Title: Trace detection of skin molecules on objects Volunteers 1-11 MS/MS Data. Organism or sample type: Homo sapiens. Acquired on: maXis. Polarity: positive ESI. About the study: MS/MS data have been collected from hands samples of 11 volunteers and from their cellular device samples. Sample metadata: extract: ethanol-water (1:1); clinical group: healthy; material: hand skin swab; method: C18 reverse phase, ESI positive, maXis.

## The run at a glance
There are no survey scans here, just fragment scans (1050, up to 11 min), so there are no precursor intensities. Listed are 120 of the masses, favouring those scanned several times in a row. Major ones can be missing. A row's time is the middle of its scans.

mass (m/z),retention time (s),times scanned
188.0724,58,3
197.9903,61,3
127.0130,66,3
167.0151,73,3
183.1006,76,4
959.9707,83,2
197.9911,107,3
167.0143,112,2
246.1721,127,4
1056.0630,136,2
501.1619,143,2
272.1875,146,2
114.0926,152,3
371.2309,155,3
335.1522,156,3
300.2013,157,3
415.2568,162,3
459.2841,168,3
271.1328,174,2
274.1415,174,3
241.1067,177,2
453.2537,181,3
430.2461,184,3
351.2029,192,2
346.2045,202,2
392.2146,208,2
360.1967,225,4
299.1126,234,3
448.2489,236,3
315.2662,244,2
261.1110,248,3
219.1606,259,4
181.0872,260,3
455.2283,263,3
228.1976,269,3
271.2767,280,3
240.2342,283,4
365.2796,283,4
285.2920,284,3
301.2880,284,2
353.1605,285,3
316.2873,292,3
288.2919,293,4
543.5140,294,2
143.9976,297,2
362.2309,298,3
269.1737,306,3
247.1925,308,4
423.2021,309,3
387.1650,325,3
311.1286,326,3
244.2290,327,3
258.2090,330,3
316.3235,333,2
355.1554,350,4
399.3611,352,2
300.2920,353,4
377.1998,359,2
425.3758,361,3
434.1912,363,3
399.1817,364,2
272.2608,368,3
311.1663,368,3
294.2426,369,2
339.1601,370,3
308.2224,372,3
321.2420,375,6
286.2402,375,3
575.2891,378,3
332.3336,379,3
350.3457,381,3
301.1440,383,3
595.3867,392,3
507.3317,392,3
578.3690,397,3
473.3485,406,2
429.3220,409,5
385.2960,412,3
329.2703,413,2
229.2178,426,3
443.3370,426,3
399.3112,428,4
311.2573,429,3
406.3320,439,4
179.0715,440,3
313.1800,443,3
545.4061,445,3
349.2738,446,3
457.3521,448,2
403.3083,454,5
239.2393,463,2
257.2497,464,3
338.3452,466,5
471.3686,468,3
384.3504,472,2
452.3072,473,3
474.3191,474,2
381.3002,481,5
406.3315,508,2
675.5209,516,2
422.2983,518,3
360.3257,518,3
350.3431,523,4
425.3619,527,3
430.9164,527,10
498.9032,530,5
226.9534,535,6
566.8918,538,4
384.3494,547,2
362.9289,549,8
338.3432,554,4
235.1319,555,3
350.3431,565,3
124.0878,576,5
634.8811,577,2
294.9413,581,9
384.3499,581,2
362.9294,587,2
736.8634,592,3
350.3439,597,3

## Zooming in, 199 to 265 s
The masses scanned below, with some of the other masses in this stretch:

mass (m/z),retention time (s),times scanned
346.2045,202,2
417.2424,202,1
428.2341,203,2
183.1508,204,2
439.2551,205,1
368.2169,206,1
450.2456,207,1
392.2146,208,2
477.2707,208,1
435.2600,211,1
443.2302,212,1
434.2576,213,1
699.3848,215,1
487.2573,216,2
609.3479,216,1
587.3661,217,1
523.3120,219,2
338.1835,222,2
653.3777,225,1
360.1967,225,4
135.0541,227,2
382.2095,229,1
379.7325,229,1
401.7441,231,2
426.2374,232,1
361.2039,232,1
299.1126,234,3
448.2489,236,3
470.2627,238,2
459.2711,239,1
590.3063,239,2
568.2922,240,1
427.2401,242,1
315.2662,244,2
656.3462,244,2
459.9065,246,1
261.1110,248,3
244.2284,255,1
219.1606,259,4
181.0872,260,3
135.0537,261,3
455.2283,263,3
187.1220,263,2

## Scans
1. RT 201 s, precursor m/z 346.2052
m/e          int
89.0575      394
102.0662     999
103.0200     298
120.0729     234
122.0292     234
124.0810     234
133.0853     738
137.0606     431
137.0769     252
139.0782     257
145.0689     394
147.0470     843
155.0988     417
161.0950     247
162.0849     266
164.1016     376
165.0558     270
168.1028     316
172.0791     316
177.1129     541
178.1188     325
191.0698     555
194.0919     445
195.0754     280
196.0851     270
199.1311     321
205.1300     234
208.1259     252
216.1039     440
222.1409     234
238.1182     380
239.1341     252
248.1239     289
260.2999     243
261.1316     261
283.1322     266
Best ion formula, uncertain: C20H28NO4+. Some main peaks are unassigned, so the spectrum may be mixed.

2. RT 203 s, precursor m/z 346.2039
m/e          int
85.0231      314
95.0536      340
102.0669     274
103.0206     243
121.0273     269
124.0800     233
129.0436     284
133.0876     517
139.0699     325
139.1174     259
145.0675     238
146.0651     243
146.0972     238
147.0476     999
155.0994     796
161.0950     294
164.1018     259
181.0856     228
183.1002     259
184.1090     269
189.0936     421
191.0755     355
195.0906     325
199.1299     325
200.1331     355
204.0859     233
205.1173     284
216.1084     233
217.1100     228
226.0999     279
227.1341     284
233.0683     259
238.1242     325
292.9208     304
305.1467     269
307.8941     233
Best ion formula, uncertain: C20H28NO4+. Some main peaks are unassigned, so the spectrum may be mixed.

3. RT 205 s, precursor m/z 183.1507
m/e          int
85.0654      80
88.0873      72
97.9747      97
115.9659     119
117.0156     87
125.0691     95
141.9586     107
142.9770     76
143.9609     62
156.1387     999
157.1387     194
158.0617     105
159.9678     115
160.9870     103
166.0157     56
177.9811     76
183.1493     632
Likely formula C10H18N2O ([M+H]+, ion C10H19N2O+). This scan alone may not settle the call. Confidence 0.92.
Assigned peaks:
183.1493 = C10H19N2O+ (precursor)
156.1387 = C9H18NO+ loss of HCN
85.0654 = C5H9O+ loss of C5H10N2

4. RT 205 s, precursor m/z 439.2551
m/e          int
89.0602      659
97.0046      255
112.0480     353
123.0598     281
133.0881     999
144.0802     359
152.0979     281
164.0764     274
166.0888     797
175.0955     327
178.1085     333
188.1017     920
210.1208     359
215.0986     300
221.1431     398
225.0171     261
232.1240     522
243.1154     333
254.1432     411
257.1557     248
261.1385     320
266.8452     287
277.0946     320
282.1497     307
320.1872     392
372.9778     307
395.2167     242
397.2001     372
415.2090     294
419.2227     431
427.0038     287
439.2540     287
No confident formula. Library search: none.

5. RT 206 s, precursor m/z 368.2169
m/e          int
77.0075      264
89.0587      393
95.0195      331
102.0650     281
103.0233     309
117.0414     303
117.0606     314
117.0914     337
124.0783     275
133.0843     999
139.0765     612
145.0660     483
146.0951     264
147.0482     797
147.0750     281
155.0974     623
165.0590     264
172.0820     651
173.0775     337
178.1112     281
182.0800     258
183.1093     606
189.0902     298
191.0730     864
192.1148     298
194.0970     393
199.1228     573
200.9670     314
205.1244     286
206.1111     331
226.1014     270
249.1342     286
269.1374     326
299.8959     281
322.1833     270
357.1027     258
No confident formula. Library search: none.

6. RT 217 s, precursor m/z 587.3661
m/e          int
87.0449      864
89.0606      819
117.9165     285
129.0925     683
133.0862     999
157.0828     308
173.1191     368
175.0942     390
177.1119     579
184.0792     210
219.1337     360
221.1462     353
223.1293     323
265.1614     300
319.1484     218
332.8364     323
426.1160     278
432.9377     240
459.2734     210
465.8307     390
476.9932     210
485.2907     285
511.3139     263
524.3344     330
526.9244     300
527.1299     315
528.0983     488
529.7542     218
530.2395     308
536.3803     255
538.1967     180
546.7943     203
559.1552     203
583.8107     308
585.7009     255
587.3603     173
No confident formula. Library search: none.

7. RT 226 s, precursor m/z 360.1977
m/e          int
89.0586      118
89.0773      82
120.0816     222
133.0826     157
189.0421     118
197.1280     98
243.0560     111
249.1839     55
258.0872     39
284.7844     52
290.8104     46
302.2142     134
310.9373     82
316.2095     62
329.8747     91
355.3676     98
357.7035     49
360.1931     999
No confident formula. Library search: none.

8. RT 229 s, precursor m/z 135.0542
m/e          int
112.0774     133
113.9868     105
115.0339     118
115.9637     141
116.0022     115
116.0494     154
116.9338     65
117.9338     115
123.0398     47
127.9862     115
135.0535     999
Best ion formula, uncertain: C5H8N2NaO+. Another ion of the same compound would help confirm this.

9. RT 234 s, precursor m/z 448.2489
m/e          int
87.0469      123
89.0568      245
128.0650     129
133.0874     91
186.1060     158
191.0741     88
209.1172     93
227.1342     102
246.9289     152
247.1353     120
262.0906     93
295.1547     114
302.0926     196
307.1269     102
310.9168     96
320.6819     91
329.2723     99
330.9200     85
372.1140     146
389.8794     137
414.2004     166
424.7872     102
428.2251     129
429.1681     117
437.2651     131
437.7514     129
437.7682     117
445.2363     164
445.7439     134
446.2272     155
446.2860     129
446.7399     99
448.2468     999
Best ion formula, uncertain: C24H30N7O2+.

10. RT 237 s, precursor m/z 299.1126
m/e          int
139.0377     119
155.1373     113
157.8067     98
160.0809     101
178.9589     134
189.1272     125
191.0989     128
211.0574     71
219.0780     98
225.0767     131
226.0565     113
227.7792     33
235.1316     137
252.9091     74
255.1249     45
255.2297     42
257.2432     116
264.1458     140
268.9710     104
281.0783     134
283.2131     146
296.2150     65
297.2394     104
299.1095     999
Best ion formula, uncertain: C12H20NaO7+.

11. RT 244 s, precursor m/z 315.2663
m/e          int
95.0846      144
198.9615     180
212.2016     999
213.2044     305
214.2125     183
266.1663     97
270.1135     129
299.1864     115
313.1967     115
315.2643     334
Composition C17H35N2O3+; not identified further. This scan alone may not settle the call. Confidence 0.97.
Possible structures for C17H34N2O3 [M+H]+ (probability):
2-[3-(decanoylamino)propyl-dimethylazaniumyl]acetate, CCCCCCCCCC(=O)NCCC[N+](C)(C)CC(=O)[O-]: 0.48
other: 0.52
Assigned peaks:
315.2643 = C17H35N2O3+ (precursor)
212.2016 = C13H26NO+ loss of C4H9NO2
95.0846 = C7H11+

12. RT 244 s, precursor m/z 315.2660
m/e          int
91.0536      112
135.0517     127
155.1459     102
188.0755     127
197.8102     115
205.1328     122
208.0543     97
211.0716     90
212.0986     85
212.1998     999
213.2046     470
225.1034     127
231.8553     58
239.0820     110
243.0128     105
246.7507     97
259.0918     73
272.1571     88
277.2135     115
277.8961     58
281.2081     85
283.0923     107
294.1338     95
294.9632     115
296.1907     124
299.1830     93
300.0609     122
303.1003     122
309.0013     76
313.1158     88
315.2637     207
Composition C17H35N2O3+; not identified further. This scan alone may not settle the call. Some main peaks are unassigned, so the spectrum may be mixed.

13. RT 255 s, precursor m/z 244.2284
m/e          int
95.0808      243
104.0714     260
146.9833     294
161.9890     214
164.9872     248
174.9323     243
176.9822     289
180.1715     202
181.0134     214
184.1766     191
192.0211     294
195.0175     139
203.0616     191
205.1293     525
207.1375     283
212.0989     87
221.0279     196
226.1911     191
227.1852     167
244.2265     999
Best ion formula, uncertain: C14H30NO2+. This scan alone may not settle the call. Some main peaks are unassigned, so the spectrum may be mixed.

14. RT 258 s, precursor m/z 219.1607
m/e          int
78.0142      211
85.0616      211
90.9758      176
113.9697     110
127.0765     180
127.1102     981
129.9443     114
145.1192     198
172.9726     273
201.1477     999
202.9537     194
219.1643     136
Tentatively the lipid MG 8:0 (C11H22O4, [M+H]+). Some main peaks are unassigned, so the spectrum may be mixed.

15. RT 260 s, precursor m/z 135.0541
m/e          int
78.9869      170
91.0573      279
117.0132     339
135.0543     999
Best ion formula, uncertain: C5H8N2NaO+. Another ion of the same compound would help confirm this.

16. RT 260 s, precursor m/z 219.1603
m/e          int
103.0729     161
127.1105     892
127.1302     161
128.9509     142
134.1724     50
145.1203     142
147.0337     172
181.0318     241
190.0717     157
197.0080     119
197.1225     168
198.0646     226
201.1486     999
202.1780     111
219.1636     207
Tentatively the lipid MG 8:0 (C11H22O4, [M+H]+). Confidence 0.67.
Assigned peaks:
201.1486 = C11H21O3+ loss of H2O
127.1105 = C8H15O+ loss of C3H8O3

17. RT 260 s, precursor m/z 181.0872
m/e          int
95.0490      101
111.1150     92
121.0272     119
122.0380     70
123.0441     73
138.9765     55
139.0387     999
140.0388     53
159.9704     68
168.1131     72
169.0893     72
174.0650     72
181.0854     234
[M+H]+ of C10H12O3; best candidate, uncertain: Propylparaben, CCCOC(=O)c1ccc(O)cc1. Confidence 0.52. Likely class: Benzene and substituted derivatives. This scan alone may not settle the call.
Possible structures for C10H12O3 [M+H]+ (probability):
Propylparaben, CCCOC(=O)c1ccc(O)cc1: 0.52
Isopropylparaben, CC(C)OC(=O)c1ccc(O)cc1: 0.21
other: 0.27
Assigned peaks:
181.0854 = C10H13O3+ (precursor)
139.0387 = C7H7O3+ loss of C3H6
123.0441 = C7H7O2+ loss of C3H6O
121.0272 = C7H5O2+ loss of C3H8O
95.0490 = C6H7O+ loss of C4H6O2

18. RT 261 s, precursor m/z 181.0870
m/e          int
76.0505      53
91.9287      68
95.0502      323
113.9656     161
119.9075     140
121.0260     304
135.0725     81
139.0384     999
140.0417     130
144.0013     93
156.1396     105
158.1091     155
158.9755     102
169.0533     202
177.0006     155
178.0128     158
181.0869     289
Likely formula C10H12O3 ([M+H]+, ion C10H13O3+).

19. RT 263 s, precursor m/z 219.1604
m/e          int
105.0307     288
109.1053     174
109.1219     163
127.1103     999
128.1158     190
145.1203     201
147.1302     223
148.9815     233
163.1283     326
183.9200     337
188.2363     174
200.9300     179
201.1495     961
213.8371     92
Composition C11H23O4+; not identified further. Some main peaks are unassigned, so the spectrum may be mixed.

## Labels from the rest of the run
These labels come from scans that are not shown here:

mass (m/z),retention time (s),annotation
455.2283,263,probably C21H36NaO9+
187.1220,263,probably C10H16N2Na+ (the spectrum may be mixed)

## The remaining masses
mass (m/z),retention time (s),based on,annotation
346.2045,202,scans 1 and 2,tentatively C20H28NO4+ (the spectrum may be mixed)
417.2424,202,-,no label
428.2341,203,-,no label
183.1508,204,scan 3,probably C10H18N2O [M+H]+
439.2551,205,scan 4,no label
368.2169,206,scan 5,no label
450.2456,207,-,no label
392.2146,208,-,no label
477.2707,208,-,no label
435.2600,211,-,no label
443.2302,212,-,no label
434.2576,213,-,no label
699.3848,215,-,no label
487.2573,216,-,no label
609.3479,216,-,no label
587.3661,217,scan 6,no label
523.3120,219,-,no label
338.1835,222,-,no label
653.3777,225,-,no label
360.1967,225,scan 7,no label
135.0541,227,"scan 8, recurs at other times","tentatively C5H8N2NaO+ (perhaps background, or a peak's tail)"
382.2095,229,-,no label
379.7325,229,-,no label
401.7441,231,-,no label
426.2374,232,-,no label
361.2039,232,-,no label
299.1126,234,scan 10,tentatively C12H20NaO7+
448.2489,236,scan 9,tentatively C24H30N7O2+
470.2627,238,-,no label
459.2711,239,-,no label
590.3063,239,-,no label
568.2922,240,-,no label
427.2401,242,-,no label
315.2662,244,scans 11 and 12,probably C17H35N2O3+
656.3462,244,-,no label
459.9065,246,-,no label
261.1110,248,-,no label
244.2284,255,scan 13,tentatively C14H30NO2+ (the spectrum may be mixed)
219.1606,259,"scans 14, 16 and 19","tentatively MG 8:0, C11H22O4 [M+H]+ (the spectrum may be mixed)"
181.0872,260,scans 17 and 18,"tentatively Propylparaben, C10H12O3 [M+H]+"
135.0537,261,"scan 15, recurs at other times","tentatively C5H8N2NaO+ (perhaps background, or a peak's tail)"